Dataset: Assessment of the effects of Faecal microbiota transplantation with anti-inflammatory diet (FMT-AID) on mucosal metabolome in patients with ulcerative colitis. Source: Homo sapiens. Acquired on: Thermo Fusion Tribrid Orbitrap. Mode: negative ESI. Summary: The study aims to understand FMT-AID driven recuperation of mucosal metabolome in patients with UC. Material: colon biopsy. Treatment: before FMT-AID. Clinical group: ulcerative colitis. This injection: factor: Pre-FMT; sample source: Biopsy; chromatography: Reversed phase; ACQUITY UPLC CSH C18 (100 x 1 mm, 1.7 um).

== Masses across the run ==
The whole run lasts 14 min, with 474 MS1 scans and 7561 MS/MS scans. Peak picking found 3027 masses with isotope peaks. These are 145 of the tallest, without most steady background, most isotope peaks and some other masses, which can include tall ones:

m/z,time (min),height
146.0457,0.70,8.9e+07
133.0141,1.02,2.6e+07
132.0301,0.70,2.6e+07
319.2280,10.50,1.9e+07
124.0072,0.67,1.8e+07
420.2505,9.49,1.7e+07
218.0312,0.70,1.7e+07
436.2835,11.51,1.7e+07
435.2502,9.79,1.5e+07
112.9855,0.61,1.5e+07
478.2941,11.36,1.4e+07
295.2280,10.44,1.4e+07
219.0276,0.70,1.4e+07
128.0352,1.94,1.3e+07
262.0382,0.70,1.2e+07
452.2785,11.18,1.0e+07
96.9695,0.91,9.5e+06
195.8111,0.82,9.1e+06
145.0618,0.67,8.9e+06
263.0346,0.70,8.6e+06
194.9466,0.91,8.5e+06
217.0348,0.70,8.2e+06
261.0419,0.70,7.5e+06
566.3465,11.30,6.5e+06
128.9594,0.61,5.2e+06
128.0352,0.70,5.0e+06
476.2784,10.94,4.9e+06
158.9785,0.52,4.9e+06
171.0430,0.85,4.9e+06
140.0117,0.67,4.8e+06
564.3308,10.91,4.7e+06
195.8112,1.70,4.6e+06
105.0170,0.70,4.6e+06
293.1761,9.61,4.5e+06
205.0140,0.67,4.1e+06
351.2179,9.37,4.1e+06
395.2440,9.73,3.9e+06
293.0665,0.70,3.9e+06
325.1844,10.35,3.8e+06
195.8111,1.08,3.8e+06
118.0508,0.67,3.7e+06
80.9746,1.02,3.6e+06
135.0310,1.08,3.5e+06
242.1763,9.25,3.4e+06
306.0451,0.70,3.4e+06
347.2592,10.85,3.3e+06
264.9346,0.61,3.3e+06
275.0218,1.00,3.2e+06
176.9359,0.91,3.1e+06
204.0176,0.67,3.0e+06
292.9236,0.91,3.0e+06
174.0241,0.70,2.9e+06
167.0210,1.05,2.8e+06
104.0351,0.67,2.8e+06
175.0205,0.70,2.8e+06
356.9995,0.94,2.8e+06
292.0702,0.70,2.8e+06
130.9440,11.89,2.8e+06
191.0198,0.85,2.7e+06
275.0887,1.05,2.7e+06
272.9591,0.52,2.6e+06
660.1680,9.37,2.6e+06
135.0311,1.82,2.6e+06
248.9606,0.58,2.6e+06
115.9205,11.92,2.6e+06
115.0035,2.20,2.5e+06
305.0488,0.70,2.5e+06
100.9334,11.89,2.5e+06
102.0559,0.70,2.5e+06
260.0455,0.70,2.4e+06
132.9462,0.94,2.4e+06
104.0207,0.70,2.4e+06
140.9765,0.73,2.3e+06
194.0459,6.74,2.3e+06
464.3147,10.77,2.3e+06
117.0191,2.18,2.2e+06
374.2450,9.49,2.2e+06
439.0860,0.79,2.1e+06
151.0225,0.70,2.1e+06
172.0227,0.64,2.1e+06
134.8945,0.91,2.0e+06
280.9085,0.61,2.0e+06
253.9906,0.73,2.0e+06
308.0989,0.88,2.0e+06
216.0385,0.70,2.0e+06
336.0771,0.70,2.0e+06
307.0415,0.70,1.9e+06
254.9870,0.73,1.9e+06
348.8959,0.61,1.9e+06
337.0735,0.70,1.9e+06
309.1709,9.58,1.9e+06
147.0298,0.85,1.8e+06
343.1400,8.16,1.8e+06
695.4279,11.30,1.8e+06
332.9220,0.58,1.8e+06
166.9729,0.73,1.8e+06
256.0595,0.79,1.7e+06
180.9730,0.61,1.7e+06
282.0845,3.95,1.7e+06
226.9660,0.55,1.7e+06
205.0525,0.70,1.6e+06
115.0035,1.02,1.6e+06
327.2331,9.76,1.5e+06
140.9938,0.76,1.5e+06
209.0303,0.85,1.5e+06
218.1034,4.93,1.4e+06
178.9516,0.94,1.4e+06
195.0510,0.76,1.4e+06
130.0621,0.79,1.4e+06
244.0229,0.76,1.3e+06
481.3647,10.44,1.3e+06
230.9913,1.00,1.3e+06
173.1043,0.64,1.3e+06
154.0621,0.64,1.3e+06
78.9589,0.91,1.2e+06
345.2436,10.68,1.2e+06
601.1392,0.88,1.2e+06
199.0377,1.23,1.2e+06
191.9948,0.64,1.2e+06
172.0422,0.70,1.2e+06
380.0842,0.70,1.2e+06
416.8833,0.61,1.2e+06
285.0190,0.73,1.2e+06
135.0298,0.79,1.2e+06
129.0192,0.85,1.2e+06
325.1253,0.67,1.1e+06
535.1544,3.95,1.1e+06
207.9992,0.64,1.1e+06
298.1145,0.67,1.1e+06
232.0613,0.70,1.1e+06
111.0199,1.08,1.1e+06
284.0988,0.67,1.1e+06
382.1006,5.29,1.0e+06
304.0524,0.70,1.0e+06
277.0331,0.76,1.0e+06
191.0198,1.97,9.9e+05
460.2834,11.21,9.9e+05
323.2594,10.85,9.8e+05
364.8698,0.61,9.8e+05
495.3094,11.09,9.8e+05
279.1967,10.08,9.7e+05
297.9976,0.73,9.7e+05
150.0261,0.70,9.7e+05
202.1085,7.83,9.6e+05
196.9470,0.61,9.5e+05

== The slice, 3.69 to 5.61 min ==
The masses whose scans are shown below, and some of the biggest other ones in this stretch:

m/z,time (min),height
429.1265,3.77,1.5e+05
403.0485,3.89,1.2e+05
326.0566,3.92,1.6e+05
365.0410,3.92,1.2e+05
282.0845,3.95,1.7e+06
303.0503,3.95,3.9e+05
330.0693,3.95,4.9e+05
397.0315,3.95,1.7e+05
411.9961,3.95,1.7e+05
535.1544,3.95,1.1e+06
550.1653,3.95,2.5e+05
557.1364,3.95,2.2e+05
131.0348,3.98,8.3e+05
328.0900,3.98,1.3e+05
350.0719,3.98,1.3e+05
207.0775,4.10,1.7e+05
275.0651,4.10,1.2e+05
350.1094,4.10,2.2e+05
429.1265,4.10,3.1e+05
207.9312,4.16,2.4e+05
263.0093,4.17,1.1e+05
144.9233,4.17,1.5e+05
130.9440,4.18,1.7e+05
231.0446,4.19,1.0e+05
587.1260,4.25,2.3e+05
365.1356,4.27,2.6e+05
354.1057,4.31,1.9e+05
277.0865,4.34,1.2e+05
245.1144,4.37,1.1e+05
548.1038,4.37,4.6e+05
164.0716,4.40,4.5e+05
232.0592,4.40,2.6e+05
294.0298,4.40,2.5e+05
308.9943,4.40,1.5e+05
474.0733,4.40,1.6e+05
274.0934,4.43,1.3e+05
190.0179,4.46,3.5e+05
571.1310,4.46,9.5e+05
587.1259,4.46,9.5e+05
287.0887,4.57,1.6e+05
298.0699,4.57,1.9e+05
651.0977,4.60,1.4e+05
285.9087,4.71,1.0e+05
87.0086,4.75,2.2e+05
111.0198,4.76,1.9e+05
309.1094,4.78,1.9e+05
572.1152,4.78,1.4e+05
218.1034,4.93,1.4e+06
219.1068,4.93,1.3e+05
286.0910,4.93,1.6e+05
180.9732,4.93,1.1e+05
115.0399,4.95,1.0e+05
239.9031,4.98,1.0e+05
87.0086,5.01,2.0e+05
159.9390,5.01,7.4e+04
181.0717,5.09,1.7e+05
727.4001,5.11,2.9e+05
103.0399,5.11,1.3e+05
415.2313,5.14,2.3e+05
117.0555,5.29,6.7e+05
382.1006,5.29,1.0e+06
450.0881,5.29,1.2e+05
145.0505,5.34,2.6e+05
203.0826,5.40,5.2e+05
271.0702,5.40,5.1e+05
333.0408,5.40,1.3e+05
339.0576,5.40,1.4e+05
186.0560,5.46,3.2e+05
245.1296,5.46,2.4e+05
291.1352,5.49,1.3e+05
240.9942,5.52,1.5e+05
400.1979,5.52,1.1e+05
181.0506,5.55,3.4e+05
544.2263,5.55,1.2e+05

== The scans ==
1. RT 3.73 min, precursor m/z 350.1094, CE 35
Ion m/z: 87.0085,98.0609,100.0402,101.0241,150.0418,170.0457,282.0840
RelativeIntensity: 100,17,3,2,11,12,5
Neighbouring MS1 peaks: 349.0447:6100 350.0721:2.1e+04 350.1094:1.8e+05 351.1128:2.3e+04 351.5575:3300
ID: Likely formula C13H21NO10 ([M-H]-, ion C13H20NO10-). Class: Organooxygen compounds.
Candidates for C13H21NO10 [M-H]-, with the chance of each: N-Acetyl-9-O-acetylneuraminic acid, CC(=O)NC1C(O)CC(O)(C(=O)O)OC1C(O)C(O)COC(C)=O: 47% | 7-O-Acetyl-N-acetylneuraminic acid, CC(=O)NC1C(O)CC(O)(C(=O)O)OC1C(OC(C)=O)C(O)CO: 10% | CC(=O)NC(C(O)CC(=O)C(=O)O)C(O)C(O)C(O)COC(C)=O: 5% | CC(=O)NC1C(O)CC(O)(C(=O)O)OC1C(O)C(CO)OC(C)=O: 4% | CC(=O)NC1C(OC(C)=O)CC(O)(C(=O)O)OC1C(O)C(O)CO: 3% | none of these: 31%
Peak formulas, by exact mass: m/z 170.0457 C7H8NO4- | m/z 98.0609 C5H8NO- | m/z 87.0085 C3H3O3-

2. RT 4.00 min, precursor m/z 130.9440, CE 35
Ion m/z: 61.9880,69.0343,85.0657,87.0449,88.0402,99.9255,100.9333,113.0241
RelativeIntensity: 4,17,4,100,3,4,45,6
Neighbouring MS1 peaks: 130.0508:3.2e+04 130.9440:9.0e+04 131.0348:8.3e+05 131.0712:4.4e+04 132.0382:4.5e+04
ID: Reads as inorganic or metal-containing ion. A better scan would help confirm this. The spectrum may be mixed.

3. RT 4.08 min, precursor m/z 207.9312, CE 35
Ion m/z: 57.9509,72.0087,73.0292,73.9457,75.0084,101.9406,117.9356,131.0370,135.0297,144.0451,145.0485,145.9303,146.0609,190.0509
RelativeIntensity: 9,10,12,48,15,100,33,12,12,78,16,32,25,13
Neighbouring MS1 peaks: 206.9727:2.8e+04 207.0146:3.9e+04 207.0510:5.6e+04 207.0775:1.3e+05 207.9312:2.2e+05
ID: Probably not a sample metabolite as such: iron adduct ion, FeC3H4O7-.

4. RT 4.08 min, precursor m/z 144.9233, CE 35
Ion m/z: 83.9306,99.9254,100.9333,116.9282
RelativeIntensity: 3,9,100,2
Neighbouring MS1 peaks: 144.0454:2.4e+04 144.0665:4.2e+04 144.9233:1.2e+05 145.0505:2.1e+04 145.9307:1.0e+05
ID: Reads as inorganic or metal-containing ion.

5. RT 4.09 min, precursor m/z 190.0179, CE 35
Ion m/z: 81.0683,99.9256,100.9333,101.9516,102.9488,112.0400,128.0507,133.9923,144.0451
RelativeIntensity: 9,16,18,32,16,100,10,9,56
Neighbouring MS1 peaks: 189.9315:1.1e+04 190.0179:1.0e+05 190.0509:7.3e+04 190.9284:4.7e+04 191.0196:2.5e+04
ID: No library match. No confident formula.

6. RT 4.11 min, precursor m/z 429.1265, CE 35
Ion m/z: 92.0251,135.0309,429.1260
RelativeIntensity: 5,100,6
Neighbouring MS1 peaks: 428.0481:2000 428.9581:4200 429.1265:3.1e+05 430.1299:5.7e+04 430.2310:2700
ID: Tentatively O=c1[nH]cnc2c1ncn2C1OC(CO)C(OC2OC(CO)C(O)C(O)C2O)C1O or a related isomer (C16H22N4O10, [M-H]-). Class: Purine nucleosides.
Candidates for C16H22N4O10 [M-H]-, with the chance of each: O=c1[nH]cnc2c1ncn2C1OC(CO)C(OC2OC(CO)C(O)C(O)C2O)C1O: 14% | none of these: 86%
Peak formulas, by exact mass: m/z 429.1260 precursor | m/z 135.0309 C5H3N4O- | m/z 92.0251 C4H2N3-

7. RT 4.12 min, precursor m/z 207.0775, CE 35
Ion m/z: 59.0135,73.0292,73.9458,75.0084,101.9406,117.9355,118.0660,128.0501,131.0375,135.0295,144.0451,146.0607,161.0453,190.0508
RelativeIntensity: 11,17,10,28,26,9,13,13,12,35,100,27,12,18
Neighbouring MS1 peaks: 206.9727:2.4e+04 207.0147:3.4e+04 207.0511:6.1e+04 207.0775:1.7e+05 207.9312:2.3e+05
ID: Likely Kynurenine, Nc1ccccc1C(=O)CC(N)C(=O)O (C10H12N2O3, [M-H]-).
Candidates for C10H12N2O3 [M-H]-, with the chance of each: Kynurenine, Nc1ccccc1C(=O)CC(N)C(=O)O: 88% | none of these: 12%
Peak formulas, by exact mass: m/z 190.0508 C10H8NO3- | m/z 146.0607 C9H8NO- | m/z 144.0451 C9H6NO- | m/z 131.0375 C8H5NO-• | m/z 128.0501 C9H6N- | m/z 118.0660 C8H8N- | m/z 75.0084 C2H3O3- | m/z 73.0292 C3H5O2- | m/z 59.0135 C2H3O2- acetate or sugar cross-ring ion

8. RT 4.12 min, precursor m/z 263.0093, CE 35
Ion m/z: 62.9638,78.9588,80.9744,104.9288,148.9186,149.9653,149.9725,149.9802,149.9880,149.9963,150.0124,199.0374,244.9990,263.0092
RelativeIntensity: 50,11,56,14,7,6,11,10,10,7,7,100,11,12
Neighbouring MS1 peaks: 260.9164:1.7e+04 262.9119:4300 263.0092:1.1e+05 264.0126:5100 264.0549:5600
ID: Ion formula probably C5H13O8P2-.
Peak formulas, by exact mass: m/z 263.0092 precursor | m/z 244.9990 C5H11O7P2- | m/z 80.9744 H2O3P- | m/z 78.9588 O3P-

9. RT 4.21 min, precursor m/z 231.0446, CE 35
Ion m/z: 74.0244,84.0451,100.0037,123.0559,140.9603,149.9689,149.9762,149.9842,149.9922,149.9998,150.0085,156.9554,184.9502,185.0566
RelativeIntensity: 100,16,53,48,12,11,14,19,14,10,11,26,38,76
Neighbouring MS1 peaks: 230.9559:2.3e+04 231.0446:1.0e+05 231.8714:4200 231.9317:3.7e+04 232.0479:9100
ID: Likely formula C8H12N2O4S ([M-H]-, ion C8H11N2O4S-). Class: Carboxylic acids and derivatives.
Candidates for C8H12N2O4S [M-H]-, with the chance of each: 2-[(3-acetyl-1,3-thiazolidine-4-carbonyl)amino]acetic acid, CC(=O)N1CSCC1C(=O)NCC(=O)O: 47% | O=C(O)CNC(=O)CC(=O)C1CSCN1 (in silico): 5% | none of these: 48%
Peak formulas, by exact mass: m/z 185.0566 C7H9N2O4- | m/z 123.0559 C6H7N2O- | m/z 100.0037 C3H2NO3- | m/z 84.0451 C4H6NO- | m/z 74.0244 C2H4NO2-

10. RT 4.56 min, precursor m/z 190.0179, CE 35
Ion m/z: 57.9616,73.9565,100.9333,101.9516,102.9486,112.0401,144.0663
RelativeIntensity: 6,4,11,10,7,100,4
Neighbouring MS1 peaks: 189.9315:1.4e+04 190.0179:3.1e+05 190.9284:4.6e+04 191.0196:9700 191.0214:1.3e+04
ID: Likely formula C6H9NO4S ([M-H]-, ion C6H8NO4S-). Class: Carboxylic acids and derivatives.
Candidates for C6H9NO4S [M-H]-, with the chance of each: 2-methyl-1,3-thiazolidine-2,4-dicarboxylic acid, CC1(C(=O)O)NC(C(=O)O)CS1: 14% | 2-(2-oxopropanoylamino)-3-sulfanylpropanoic acid, CC(=O)C(=O)NC(CS)C(=O)O (in silico): 4% | none of these: 82%
Peak formulas, by exact mass: m/z 112.0401 C5H6NO2-

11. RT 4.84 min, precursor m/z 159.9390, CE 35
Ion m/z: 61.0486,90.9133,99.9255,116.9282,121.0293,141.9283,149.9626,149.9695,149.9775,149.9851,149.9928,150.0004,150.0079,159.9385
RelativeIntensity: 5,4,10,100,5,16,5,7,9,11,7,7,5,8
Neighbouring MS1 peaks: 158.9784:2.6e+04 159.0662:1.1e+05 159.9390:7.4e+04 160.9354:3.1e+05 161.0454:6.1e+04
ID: Reads as inorganic or metal-containing ion.

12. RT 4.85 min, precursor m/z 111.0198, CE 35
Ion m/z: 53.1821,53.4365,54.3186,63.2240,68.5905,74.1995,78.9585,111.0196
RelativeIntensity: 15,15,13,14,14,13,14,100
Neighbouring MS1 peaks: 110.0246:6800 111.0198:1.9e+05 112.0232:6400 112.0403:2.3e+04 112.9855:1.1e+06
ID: Ion formula C4H3N2O2-; adduct and structure open. Possibly formed in the source.

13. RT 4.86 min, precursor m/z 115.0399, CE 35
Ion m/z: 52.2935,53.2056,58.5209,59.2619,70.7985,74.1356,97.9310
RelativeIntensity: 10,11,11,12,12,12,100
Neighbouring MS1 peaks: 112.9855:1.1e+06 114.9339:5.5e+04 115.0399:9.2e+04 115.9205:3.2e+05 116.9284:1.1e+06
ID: Ion formula C5H7O3-; adduct and structure open. A better scan would help confirm this. Some main peaks are unassigned, so the spectrum may be mixed.

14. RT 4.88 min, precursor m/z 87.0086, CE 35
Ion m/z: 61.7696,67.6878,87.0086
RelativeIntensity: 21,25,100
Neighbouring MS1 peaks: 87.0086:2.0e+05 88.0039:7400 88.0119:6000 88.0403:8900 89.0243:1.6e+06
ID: Ion formula probably C3H3O3-. A better scan would help confirm this.

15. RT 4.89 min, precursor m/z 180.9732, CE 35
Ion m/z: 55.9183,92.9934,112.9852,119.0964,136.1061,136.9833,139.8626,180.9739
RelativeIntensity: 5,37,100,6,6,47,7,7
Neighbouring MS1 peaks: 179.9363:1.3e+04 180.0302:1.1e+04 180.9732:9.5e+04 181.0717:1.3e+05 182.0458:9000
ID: Likely Trifluoroacetic acid, O=C(O)C(F)(F)F (C2HF3O2, [M-H+HCOONa]-). This ion alone may not settle the call. The spectrum may be mixed.
Peak formulas, by exact mass: m/z 180.9739 precursor | m/z 136.9833 C2HF3NaO2- | m/z 112.9852 C2F3O2-

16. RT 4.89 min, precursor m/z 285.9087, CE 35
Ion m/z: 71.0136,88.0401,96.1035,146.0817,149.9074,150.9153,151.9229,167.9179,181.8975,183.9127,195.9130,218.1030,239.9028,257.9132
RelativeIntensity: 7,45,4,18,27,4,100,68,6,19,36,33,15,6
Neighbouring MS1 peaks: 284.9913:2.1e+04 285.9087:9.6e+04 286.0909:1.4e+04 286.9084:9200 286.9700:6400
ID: Reads as inorganic or metal-containing ion.

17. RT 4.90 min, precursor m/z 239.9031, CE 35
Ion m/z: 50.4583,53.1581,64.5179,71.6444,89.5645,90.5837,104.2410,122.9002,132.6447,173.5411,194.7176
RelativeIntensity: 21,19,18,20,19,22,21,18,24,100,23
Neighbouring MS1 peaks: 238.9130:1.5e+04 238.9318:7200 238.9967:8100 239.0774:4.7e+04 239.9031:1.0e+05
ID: Reads as inorganic or metal-containing ion. A better scan would help confirm this.

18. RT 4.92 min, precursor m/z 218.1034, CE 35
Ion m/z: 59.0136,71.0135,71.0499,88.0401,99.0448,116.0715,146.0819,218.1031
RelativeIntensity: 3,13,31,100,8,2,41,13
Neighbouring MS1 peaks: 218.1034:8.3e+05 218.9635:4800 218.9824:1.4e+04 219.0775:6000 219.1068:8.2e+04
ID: C9H17NO5, seen as [M-H]-. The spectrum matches pantothenic acid, CC(C)(CO)C(O)C(=O)NCCC(=O)O (MSI level 2). (Organic oxygen compounds > Organooxygen compounds).
Peak formulas, by exact mass: m/z 218.1031 precursor | m/z 146.0819 C6H12NO3- (*NC(=O)C(O)C(C)(C)CO) | m/z 116.0715 C5H10NO2- | m/z 99.0448 C5H7O2- | m/z 88.0401 C3H6NO2- | m/z 71.0499 C4H7O- (*C(C)(C)CO) | m/z 71.0135 C3H3O2- | m/z 59.0136 C2H3O2- acetate or sugar cross-ring ion

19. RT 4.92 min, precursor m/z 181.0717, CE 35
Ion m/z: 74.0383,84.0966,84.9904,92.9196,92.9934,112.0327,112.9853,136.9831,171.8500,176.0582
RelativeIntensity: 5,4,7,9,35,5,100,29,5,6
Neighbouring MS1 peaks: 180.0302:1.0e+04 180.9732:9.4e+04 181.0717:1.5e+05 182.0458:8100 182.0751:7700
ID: Ion formula probably C6H13O6-. Some main peaks are unassigned, so the spectrum may be mixed.

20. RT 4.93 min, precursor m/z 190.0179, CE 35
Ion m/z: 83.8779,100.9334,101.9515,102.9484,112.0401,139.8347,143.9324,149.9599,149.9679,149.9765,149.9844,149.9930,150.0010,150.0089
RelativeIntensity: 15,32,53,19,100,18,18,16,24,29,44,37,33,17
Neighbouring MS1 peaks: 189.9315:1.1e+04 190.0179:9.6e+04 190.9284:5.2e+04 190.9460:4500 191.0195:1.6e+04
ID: Likely formula C6H9NO4S ([M-H]-, ion C6H8NO4S-). Some main peaks are unassigned, so the spectrum may be mixed.

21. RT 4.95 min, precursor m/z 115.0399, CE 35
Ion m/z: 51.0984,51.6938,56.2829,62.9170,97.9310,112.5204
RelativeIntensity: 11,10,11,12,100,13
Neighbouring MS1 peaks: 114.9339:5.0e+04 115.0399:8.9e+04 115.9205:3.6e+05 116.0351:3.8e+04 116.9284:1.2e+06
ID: Ion formula C5H7O3-; adduct and structure open. A better scan would help confirm this. Some main peaks are unassigned, so the spectrum may be mixed.

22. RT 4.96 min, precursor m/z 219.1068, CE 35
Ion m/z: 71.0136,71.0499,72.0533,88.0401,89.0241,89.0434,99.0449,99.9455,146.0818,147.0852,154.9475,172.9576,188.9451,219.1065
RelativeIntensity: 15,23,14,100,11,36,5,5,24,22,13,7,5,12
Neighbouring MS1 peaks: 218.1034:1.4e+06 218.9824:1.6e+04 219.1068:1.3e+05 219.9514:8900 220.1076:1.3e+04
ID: Likely formula C9H17NO5 ([M-H]-, ion C9H16NO5-). Class: Carboxylic acids and derivatives. What was isolated is the M+1 isotope of that ion.

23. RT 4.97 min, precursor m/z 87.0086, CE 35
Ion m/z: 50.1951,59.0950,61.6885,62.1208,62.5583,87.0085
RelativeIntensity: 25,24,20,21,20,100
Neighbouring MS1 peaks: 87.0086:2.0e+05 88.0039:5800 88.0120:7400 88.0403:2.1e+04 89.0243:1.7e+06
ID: Ion formula probably C3H3O3-. A better scan would help confirm this.

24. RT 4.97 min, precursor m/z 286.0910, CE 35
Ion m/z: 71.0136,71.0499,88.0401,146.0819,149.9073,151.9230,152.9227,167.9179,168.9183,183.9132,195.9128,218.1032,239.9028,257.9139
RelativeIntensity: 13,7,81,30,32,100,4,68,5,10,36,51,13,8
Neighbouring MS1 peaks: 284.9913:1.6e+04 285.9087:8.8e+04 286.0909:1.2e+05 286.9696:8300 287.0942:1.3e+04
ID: Elutes with scan 18, and the two masses fit one molecule, C9H17NO5, as [M-H]- there and [M-H+HCOONa]- here. The ion is then C10H17NNaO7-.

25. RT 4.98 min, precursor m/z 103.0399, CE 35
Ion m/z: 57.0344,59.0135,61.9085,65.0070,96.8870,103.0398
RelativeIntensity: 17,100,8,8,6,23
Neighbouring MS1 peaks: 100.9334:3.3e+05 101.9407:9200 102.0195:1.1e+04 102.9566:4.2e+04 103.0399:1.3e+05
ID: Ion formula probably C4H7O3-.
Peak formulas, by exact mass: m/z 103.0398 precursor | m/z 59.0135 C2H3O2- | m/z 57.0344 C3H5O-

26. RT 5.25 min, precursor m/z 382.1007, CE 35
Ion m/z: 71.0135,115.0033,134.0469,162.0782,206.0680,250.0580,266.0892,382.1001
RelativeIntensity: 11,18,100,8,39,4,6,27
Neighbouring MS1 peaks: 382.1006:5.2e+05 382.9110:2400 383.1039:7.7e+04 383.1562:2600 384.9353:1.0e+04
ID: S-N6-succinyladenosine, C14H17N5O8, [M-H]-, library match (level 2). SMILES C1(O)C(O)C(CO)OC1n1cnc2c(NC(CC(=O)O)C(=O)O)ncnc21. Class: Purine nucleosides.
Peak formulas, by exact mass: m/z 382.1001 precursor | m/z 266.0892 C10H12N5O4- (*Nc1ncnc2c1ncn2C1OC(CO)C(O)C1O) | m/z 250.0580 C9H8N5O4- (*n1cnc2c(NC(CC(=O)O)C(=O)O)ncnc21) | m/z 206.0680 C8H8N5O2- | m/z 162.0782 C7H8N5- | m/z 134.0469 C5H4N5- deprotonated adenine | m/z 115.0033 C4H3O4- (*C(CC(=O)O)C(=O)O) | m/z 71.0135 C3H3O2-

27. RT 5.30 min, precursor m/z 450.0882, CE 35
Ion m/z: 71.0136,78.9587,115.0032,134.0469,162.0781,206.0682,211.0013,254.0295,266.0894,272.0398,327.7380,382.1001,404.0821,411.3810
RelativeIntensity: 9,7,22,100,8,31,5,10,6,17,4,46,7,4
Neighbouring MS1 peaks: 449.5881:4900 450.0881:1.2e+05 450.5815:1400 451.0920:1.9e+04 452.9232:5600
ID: Comes out with scan 26, and the two masses fit one molecule, C14H17N5O8, as [M-H]- there and [M-H+HCOONa]- here. So this ion is probably C15H17N5NaO10-.
Peak formulas, by exact mass: m/z 404.0821 C14H15N5NaO8- | m/z 382.1001 C14H16N5O8- | m/z 266.0894 C10H12N5O4- | m/z 206.0682 C8H8N5O2- | m/z 162.0781 C7H8N5- | m/z 134.0469 C5H4N5- | m/z 71.0136 C3H3O2-

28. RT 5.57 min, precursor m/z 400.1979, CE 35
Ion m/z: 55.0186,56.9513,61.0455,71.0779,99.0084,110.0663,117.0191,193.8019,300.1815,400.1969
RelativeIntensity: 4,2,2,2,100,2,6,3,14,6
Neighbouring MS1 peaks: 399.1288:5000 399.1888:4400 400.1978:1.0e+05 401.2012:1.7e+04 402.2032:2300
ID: Ion formula probably C19H30NO8-.
Peak formulas, by exact mass: m/z 400.1969 precursor | m/z 300.1815 C15H26NO5- | m/z 117.0191 C4H5O4- | m/z 99.0084 C4H3O3-

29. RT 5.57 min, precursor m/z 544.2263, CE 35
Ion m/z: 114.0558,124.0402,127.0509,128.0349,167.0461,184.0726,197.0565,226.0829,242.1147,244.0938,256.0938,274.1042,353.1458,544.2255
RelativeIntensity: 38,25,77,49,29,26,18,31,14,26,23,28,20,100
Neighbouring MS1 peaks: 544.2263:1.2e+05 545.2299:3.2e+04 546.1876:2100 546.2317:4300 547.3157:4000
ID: Likely formula C22H35N5O11 ([M-H]-, ion C22H34N5O11-). Class: Polypeptides.
Peak formulas, by exact mass: m/z 544.2255 precursor | m/z 353.1458 C15H21N4O6- | m/z 274.1042 C10H16N3O6- | m/z 256.0938 C10H14N3O5- | m/z 244.0938 C9H14N3O5- | m/z 242.1147 C10H16N3O4- | m/z 226.0829 C9H12N3O4- | m/z 197.0565 C8H9N2O4- | m/z 184.0726 C7H10N3O3- | m/z 167.0461 C7H7N2O3- | m/z 128.0349 C5H6NO3- | m/z 127.0509 C5H7N2O2- | m/z 124.0402 C6H6NO2- | m/z 114.0558 C5H8NO2-

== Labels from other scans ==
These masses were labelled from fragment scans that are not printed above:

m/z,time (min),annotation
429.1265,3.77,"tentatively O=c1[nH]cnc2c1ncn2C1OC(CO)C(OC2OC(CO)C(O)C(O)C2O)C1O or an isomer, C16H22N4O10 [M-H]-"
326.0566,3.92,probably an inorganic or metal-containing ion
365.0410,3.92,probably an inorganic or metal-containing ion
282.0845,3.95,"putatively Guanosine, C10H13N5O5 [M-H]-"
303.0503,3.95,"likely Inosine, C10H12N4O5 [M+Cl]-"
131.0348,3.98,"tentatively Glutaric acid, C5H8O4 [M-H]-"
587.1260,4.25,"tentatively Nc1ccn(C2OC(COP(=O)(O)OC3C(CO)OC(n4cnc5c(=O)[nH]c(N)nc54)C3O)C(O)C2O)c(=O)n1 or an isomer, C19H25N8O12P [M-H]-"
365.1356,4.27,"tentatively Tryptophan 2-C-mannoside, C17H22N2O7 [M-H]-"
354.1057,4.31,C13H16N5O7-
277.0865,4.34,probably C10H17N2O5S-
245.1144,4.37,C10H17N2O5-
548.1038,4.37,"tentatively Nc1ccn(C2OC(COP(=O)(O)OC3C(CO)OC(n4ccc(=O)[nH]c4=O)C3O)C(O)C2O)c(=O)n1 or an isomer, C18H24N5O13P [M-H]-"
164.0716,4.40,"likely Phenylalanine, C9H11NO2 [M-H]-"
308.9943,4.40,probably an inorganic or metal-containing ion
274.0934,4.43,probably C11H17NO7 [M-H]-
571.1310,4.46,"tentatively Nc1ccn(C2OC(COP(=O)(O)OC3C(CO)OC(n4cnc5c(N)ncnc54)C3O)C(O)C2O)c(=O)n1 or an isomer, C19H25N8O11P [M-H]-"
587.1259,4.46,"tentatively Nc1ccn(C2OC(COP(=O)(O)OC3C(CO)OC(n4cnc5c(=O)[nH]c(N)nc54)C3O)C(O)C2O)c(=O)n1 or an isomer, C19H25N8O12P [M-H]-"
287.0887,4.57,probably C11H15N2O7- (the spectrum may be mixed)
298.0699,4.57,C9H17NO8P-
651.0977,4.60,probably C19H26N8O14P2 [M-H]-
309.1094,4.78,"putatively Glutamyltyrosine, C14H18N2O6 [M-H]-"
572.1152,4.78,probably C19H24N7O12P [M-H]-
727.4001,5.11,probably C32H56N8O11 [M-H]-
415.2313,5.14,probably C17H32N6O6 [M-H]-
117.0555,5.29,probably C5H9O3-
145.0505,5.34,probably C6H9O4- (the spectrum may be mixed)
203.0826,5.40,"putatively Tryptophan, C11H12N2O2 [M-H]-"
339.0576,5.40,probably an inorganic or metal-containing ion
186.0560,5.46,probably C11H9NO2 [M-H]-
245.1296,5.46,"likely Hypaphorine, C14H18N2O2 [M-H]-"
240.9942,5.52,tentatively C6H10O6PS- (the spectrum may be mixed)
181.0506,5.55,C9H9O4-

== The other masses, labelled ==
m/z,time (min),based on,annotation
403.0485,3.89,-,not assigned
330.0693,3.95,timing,probably [M+NO3]- of the molecule that gives 303.0503 (likely Inosine)
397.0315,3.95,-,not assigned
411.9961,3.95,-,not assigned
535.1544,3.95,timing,probably [2M-H]- of the molecule that gives 303.0503 (likely Inosine)
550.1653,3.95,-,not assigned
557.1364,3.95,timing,probably [2M+Na-2H]- of the molecule that gives 303.0503 (likely Inosine)
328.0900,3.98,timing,probably [M+HCOO]- of the molecule that gives 282.0845 (putatively Guanosine)
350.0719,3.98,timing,probably [M-H+HCOONa]- of the molecule that gives 282.0845 (putatively Guanosine)
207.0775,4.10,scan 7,"likely Kynurenine, C10H12N2O3 [M-H]-"
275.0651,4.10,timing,probably [M-H+HCOONa]- of the molecule that gives 207.0775 (likely Kynurenine)
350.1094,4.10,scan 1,probably C13H21NO10 [M-H]-
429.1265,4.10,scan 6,"tentatively O=c1[nH]cnc2c1ncn2C1OC(CO)C(OC2OC(CO)C(O)C(O)C2O)C1O or an isomer, C16H22N4O10 [M-H]-"
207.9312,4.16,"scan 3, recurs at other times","probably an iron adduct ion (perhaps background, or a peak's tail)"
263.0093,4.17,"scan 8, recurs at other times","tentatively C5H13O8P2- (perhaps background, or a peak's tail)"
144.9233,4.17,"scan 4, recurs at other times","probably an inorganic or metal-containing ion (perhaps background, or a peak's tail)"
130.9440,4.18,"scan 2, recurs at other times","probably an inorganic or metal-containing ion (perhaps background, or a peak's tail)"
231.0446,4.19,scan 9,probably C8H12N2O4S [M-H]-
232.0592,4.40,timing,probably [M-H+HCOONa]- of the molecule that gives 164.0716 (likely Phenylalanine)
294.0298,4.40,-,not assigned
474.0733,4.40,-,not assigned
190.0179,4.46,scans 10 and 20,probably C6H9NO4S [M-H]-
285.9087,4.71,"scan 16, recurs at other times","probably an inorganic or metal-containing ion (perhaps background, or a peak's tail)"
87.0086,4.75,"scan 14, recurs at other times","tentatively C3H3O3- (perhaps background, or a peak's tail)"
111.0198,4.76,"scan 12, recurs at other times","probably C4H3N2O2- (perhaps background, or a peak's tail)"
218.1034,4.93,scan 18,"putatively pantothenic acid, C9H17NO5 [M-H]-"
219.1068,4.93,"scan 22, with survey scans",probably an isotope peak of 218.1034
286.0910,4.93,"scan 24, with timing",probably [M-H+HCOONa]- of the molecule that gives 218.1034 (putatively pantothenic acid)
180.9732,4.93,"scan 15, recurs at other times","likely Trifluoroacetic acid, C2HF3O2 [M-H+HCOONa]- (the spectrum may be mixed), usually a lab contaminant (perhaps background, or a peak's tail)"
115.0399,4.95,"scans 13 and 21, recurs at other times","probably C5H7O3- (the spectrum may be mixed) (perhaps background, or a peak's tail)"
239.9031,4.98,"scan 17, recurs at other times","probably an inorganic or metal-containing ion (perhaps background, or a peak's tail)"
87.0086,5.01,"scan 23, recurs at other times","tentatively C3H3O3- (perhaps background, or a peak's tail)"
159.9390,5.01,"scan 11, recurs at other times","probably an inorganic or metal-containing ion (perhaps background, or a peak's tail)"
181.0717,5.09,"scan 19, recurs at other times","tentatively C6H13O6- (the spectrum may be mixed) (perhaps background, or a peak's tail)"
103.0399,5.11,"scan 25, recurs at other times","tentatively C4H7O3- (perhaps background, or a peak's tail)"
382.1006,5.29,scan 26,"putatively S-N6-succinyladenosine, C14H17N5O8 [M-H]-"
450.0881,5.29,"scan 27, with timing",probably [M-H+HCOONa]- of the molecule that gives 382.1006 (putatively S-N6-succinyladenosine)
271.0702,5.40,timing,probably [M-H+HCOONa]- of the molecule that gives 203.0826 (putatively Tryptophan)
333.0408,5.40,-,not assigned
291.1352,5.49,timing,probably [M+HCOO]- of the molecule that gives 245.1296 (likely Hypaphorine)
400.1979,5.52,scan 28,tentatively C19H30NO8-
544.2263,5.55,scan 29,probably C22H35N5O11 [M-H]-

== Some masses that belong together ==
- At 3.95 min, 3 masses probably come from one molecule, putatively Guanosine (C10H13N5O5): 282.0845 [M-H]-, 328.0900 [M+HCOO]- and 350.0719 [M-H+HCOONa]-.
- At 3.95 min, 4 masses probably come from one molecule, likely Inosine (C10H12N4O5): 303.0503 [M+Cl]-, 330.0693 [M+NO3]-, 535.1544 [2M-H]- and 557.1364 [2M+Na-2H]-.
- At 4.10 min, 2 masses probably come from one molecule, likely Kynurenine (C10H12N2O3): 207.0775 [M-H]- and 275.0651 [M-H+HCOONa]-.
- At 4.40 min, 2 masses probably come from one molecule, likely Phenylalanine (C9H11NO2): 164.0716 [M-H]- and 232.0592 [M-H+HCOONa]-.
- At 4.93 min, 2 masses probably come from one molecule, putatively pantothenic acid (C9H17NO5): 218.1034 [M-H]- and 286.0910 [M-H+HCOONa]-.
- At 5.29 min, 2 masses probably come from one molecule, putatively S-N6-succinyladenosine (C14H17N5O8): 382.1006 [M-H]- and 450.0881 [M-H+HCOONa]-.
- At 5.40 min, 2 masses probably come from one molecule, putatively Tryptophan (C11H12N2O2): 203.0826 [M-H]- and 271.0702 [M-H+HCOONa]-.
- At 5.46 min, 2 masses probably come from one molecule, likely Hypaphorine (C14H18N2O2): 245.1296 [M-H]- and 291.1352 [M+HCOO]-.